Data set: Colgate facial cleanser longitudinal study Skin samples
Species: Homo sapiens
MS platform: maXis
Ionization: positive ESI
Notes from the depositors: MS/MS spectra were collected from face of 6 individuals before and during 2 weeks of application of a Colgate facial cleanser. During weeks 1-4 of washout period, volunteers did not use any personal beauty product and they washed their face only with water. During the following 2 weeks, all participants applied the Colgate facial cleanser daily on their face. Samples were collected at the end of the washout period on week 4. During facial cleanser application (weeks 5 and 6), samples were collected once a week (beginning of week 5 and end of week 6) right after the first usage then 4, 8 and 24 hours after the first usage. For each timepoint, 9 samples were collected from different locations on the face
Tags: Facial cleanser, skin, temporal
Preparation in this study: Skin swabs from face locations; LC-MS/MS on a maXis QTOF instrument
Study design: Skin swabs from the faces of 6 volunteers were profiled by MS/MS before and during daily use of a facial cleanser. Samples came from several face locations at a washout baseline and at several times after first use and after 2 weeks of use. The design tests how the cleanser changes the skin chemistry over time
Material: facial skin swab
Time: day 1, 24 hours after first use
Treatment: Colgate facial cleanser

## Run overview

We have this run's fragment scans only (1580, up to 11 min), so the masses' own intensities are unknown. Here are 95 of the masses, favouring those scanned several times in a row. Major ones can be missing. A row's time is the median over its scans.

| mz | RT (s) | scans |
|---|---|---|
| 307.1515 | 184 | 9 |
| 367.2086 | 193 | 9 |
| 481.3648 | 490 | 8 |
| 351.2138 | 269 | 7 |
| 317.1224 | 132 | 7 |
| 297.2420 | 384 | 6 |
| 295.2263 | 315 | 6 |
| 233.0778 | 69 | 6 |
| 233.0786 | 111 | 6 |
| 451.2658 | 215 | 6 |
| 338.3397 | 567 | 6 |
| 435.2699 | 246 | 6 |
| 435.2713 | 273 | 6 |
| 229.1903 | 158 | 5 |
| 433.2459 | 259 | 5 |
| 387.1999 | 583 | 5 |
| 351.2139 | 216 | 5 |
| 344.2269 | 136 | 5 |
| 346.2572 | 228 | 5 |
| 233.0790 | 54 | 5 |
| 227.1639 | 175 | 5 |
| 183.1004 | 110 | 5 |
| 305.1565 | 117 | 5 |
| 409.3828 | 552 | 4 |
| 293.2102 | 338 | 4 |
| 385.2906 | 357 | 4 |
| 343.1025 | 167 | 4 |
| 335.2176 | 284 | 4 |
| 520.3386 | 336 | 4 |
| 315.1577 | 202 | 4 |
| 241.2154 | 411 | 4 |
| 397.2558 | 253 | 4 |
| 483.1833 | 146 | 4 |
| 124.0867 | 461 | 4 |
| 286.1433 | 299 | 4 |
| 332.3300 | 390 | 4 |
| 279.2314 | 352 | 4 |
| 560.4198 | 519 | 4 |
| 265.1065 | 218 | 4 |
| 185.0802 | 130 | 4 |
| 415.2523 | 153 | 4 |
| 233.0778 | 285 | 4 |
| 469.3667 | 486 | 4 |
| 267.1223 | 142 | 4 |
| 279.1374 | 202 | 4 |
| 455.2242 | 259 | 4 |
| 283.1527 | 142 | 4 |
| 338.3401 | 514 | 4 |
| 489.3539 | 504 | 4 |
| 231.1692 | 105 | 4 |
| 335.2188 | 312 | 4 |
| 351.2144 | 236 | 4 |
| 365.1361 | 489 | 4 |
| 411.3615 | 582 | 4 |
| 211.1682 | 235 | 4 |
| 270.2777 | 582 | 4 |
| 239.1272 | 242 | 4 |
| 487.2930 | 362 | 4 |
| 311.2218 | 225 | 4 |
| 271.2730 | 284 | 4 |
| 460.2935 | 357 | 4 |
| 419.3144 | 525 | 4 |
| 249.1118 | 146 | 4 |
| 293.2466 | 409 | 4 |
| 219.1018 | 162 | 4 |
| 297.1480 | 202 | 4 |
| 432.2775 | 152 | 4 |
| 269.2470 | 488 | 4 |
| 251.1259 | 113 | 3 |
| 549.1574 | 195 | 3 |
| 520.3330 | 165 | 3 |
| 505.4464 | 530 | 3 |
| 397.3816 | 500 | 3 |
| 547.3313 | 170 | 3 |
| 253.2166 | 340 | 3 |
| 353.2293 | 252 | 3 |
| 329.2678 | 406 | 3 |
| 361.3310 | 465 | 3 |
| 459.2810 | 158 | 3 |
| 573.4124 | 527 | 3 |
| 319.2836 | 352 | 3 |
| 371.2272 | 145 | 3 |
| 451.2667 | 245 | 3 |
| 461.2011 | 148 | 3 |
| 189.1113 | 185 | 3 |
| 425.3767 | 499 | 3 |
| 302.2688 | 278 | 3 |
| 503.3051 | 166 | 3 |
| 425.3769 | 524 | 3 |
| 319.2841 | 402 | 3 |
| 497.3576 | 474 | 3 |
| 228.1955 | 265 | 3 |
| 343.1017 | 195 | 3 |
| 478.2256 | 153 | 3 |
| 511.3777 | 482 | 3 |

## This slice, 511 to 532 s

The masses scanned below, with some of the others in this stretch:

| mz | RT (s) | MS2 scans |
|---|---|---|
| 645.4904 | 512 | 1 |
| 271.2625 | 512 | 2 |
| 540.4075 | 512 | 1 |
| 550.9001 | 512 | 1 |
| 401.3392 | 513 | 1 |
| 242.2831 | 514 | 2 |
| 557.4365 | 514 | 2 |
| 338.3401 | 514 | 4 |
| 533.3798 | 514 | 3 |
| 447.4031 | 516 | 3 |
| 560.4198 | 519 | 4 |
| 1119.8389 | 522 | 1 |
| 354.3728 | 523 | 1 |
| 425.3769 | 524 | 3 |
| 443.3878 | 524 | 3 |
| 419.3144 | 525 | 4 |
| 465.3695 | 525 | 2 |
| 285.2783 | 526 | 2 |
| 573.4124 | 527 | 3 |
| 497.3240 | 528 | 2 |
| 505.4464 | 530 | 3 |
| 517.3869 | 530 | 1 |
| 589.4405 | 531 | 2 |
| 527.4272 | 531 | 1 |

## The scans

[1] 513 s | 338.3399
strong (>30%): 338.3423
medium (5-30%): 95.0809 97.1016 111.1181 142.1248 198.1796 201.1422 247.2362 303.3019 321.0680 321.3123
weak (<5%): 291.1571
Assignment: Losses from the precursor: NH3 to 321.3123, H2O + NH3 to 303.3019. Peaks explained: 321.3123 C22H41O+, 303.3019 C22H39+, 97.1016 C7H13+. Composition C22H44NO+; not identified further.

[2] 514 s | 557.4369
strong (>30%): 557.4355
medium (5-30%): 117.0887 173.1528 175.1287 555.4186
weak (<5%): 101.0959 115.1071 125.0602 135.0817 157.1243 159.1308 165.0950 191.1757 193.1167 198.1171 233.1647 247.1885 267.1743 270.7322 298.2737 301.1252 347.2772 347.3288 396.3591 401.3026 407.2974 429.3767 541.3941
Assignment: Tentative composition C30H62NaO7+. This ion alone may not settle the call.

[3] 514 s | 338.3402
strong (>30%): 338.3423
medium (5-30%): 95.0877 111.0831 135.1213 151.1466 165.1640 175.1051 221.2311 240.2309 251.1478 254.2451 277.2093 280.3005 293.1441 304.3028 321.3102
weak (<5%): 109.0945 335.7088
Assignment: Composition C22H44NO+; not identified further. A better scan would help confirm this.

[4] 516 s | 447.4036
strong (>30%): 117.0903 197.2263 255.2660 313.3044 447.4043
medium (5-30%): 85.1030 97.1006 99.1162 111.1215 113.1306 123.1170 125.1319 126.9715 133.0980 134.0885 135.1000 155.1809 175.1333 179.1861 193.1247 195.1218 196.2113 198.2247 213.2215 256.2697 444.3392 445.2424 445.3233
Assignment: Assigned product ions: 255.2660 C17H35O+, 197.2263 C14H29+, 123.1170 C9H15+, 117.0903 C6H13O2+, 99.1162 C7H15+, 97.1006 C7H13+. Tentative composition C26H55O5+.
Chance of each structure for C26H54O5 [M+H]+: 0.14 CCCCCCCCCCC(CCC)OC(C)COC(C)COC(C)COC(C)CO; 0.04 2-[2-[2-(2-octadecoxyethoxy)ethoxy]ethoxy]ethanol, CCCCCCCCCCCCCCCCCCOCCOCCOCCOCCO; 0.03 3-(1,2-dihydroxytridecan-3-yloxy)tridecane-1,2-diol, CCCCCCCCCCC(OC(CCCCCCCCCC)C(O)CO)C(O)CO; 0.79 none of these

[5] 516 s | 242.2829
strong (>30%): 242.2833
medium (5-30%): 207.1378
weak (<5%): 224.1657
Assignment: Composition C16H36N+; not identified further. A better scan would help confirm this.

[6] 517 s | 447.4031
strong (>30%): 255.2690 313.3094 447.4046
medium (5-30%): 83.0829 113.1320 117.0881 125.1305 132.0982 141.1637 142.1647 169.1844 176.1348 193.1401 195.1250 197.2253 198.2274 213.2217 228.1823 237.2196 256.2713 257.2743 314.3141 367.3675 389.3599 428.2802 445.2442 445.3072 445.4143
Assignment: Likely formula C26H54O5 ([M+H]+, ion C26H55O5+). A better scan would help confirm this.
Chance of each structure for C26H54O5 [M+H]+: 0.27 2-[2-[2-(2-octadecoxyethoxy)ethoxy]ethoxy]ethanol, CCCCCCCCCCCCCCCCCCOCCOCCOCCOCCO; 0.04 1-[2-[2-[2-(2-octoxyethoxy)ethoxy]ethoxy]ethoxy]decane, CCCCCCCCCCOCCOCCOCCOCCOCCCCCCCC; 0.03 1-[2-[2-[2-(2-hexoxyethoxy)ethoxy]ethoxy]ethoxy]dodecane, CCCCCCCCCCCCOCCOCCOCCOCCOCCCCCC; 0.03 1-[2-[2-[2-(2-pentoxyethoxy)ethoxy]ethoxy]ethoxy]tridecane, CCCCCCCCCCCCCOCCOCCOCCOCCOCCCCC; 0.63 none of these

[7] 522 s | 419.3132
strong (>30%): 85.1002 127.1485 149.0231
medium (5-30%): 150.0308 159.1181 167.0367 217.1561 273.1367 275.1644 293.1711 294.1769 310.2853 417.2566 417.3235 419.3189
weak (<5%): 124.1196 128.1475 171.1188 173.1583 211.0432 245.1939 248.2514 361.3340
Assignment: Assigned product ions: 149.0231 C8H5O3+, 127.1485 C9H19+. [M+H]+ of C26H42O4; a weak lead is Diisononyl phthalate, CC(C)CCCCCCOC(=O)c1ccccc1C(=O)OCCCCCCC(C)C or something close to it. Class: Benzene and substituted derivatives.
Chance of each structure for C26H42O4 [M+H]+: 0.42 Diisononyl phthalate, CC(C)CCCCCCOC(=O)c1ccccc1C(=O)OCCCCCCC(C)C; 0.06 Bis(3,5,5-trimethylhexyl) phthalate, CC(CCOC(=O)c1ccccc1C(=O)OCCC(C)CC(C)(C)C)CC(C)(C)C; 0.03 Di(2,6-dimethyl-4-heptyl) phthalate, CC(C)CC(CC(C)C)OC(=O)c1ccccc1C(=O)OC(CC(C)C)CC(C)C; 0.03 bis(4,6-dimethylheptyl) benzene-1,2-dicarboxylate, CC(C)CC(C)CCCOC(=O)c1ccccc1C(=O)OCCCC(C)CC(C)C; 0.46 none of these

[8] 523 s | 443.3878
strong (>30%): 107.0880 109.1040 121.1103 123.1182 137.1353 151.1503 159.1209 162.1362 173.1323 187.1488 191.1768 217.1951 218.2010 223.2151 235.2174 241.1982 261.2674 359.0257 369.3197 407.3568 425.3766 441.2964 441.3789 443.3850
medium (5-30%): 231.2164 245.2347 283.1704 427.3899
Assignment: Losses from the precursor: H2O to 425.3766. Fragments: 425.3766 C30H49O+, 217.1951 C16H25+, 187.1488 C14H19+, 173.1323 C13H17+. Composition C30H51O2+; not identified further. Some main peaks are unassigned, so the spectrum may be mixed.

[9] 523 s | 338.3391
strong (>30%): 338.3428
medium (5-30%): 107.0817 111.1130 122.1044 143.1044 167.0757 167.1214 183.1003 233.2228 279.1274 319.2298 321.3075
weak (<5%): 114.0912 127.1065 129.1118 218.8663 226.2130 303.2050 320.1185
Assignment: Composition C22H44NO+; not identified further. A better scan would help confirm this.

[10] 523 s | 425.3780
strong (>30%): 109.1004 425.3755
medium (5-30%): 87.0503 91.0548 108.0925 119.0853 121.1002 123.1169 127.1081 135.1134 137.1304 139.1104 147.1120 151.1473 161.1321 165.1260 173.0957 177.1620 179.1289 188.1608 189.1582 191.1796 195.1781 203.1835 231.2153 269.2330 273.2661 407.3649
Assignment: Assigned ions: 161.1321 C12H17+, 109.1004 C8H13+. Composition C30H49O+; not identified further.

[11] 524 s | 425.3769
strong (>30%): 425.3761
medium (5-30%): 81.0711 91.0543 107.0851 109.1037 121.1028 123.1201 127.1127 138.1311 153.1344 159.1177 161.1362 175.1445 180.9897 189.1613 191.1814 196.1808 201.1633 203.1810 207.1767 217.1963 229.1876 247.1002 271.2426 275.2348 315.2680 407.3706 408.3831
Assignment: Peaks explained: 217.1963 C16H25+, 201.1633 C15H21+, 127.1127 C8H15O+. Composition C30H49O+; not identified further.

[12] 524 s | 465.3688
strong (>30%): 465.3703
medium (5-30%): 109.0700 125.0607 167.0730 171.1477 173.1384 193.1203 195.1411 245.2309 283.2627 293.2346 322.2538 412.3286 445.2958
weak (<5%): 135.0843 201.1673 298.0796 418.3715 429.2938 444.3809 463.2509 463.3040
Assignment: Composition C30H50NaO2+; not identified further. This ion alone may not settle the call.

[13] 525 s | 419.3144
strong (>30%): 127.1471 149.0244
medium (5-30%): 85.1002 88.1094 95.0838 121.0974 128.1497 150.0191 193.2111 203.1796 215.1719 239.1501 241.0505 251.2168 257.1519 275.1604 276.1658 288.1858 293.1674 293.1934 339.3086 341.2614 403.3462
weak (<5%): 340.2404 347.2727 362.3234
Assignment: Likely formula C26H42O4 ([M+H]+, ion C26H43O4+). Class: Benzene and substituted derivatives.
Chance of each structure for C26H42O4 [M+H]+: 0.12 Diisononyl phthalate, CC(C)CCCCCCOC(=O)c1ccccc1C(=O)OCCCCCCC(C)C; 0.05 Bis(3,5,5-trimethylhexyl) phthalate, CC(CCOC(=O)c1ccccc1C(=O)OCCC(C)CC(C)(C)C)CC(C)(C)C; 0.04 Octyl decyl phthalate, CCCCCCCCCCOC(=O)c1ccccc1C(=O)OCCCCCCCC; 0.03 Dinonyl phthalate, CCCCCCCCCOC(=O)c1ccccc1C(=O)OCCCCCCCCC; 0.03 bis(4,5,5-trimethylhexyl) benzene-1,2-dicarboxylate, CC(CCCOC(=O)c1ccccc1C(=O)OCCCC(C)C(C)(C)C)C(C)(C)C; 0.73 none of these

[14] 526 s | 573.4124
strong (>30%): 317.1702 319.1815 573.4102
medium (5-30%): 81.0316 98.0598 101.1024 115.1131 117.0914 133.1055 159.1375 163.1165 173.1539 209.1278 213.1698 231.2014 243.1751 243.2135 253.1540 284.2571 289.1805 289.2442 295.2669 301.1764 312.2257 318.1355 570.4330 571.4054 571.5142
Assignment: Tentative composition C33H58NaO6+. A better scan would help confirm this.

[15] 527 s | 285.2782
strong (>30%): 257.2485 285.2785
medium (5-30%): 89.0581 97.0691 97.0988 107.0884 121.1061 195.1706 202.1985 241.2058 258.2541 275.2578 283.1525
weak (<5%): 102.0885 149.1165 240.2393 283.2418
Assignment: Losses from the precursor: C2H4 to 257.2485. [M+H]+ of C18H36O2; a weak lead is ethyl hexadecanoate, CCCCCCCCCCCCCCCC(=O)OCC or something close to it. Class: Fatty Acyls. A better scan would help confirm this.
Chance of each structure for C18H36O2 [M+H]+: 0.27 ethyl hexadecanoate, CCCCCCCCCCCCCCCC(=O)OCC; 0.07 stearic acid, CCCCCCCCCCCCCCCCCC(=O)O; 0.66 none of these

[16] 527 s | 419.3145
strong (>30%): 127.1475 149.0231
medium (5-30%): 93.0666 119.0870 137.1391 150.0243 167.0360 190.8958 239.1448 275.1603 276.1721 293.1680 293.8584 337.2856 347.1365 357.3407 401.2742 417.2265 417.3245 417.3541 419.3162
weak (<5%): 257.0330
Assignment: Likely formula C26H42O4 ([M+H]+, ion C26H43O4+). Class: Benzene and substituted derivatives. A better scan would help confirm this.
Chance of each structure for C26H42O4 [M+H]+: 0.11 Diisononyl phthalate, CC(C)CCCCCCOC(=O)c1ccccc1C(=O)OCCCCCCC(C)C; 0.04 Bis(3,5,5-trimethylhexyl) phthalate, CC(CCOC(=O)c1ccccc1C(=O)OCCC(C)CC(C)(C)C)CC(C)(C)C; 0.04 Octyl decyl phthalate, CCCCCCCCCCOC(=O)c1ccccc1C(=O)OCCCCCCCC; 0.03 Dinonyl phthalate, CCCCCCCCCOC(=O)c1ccccc1C(=O)OCCCCCCCCC; 0.03 bis(4,5,5-trimethylhexyl) benzene-1,2-dicarboxylate, CC(CCCOC(=O)c1ccccc1C(=O)OCCCC(C)C(C)(C)C)C(C)(C)C; 0.75 none of these

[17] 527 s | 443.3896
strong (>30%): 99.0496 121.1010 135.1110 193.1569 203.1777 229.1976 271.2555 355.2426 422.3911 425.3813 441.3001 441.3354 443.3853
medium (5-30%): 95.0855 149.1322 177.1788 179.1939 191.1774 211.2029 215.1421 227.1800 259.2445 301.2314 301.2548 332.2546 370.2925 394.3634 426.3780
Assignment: Losses from the precursor: H2O to 425.3813. Tentative composition C30H51O2+. Some main peaks are unassigned, so the spectrum may be mixed.

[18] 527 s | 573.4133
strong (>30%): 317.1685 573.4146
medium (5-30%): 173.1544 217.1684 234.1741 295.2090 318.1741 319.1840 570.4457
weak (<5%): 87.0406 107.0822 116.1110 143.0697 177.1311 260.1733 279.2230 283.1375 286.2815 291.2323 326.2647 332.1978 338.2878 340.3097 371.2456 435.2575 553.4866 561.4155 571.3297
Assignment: Tentative composition C33H58NaO6+. A better scan would help confirm this. Some main peaks are unassigned, so the spectrum may be mixed.

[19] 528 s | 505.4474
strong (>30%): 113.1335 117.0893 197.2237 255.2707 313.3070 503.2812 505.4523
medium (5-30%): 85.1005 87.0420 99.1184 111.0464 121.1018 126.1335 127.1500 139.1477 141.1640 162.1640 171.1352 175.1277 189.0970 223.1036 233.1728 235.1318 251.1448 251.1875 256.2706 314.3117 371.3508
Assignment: Tentative composition C29H61O6+. A better scan would help confirm this.

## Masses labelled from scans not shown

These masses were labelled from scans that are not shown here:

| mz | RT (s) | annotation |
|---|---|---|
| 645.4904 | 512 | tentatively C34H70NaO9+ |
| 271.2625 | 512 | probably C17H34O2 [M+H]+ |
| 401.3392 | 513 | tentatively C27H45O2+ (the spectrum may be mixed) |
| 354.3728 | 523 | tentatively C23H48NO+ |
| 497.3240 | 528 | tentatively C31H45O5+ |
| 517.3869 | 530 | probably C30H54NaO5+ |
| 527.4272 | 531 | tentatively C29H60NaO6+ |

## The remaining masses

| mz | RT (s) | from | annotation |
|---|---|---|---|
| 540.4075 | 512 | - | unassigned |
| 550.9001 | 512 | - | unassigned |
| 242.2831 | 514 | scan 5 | probably C16H36N+ |
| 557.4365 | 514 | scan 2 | tentatively C30H62NaO7+ |
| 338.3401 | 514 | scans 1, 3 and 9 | probably C22H44NO+ |
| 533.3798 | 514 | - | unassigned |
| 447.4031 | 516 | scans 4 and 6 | probably C26H54O5 [M+H]+ |
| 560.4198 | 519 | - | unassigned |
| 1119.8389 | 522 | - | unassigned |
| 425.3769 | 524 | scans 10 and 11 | probably C30H49O+ |
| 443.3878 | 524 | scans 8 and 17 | probably C30H51O2+ (the spectrum may be mixed) |
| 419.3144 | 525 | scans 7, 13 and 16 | tentatively Diisononyl phthalate or an isomer, C26H42O4 [M+H]+, usually a lab contaminant |
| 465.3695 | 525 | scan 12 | probably C30H50NaO2+ |
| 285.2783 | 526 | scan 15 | tentatively ethyl hexadecanoate or an isomer, C18H36O2 [M+H]+ |
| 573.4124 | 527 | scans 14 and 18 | tentatively C33H58NaO6+ |
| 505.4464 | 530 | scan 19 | tentatively C29H61O6+ |
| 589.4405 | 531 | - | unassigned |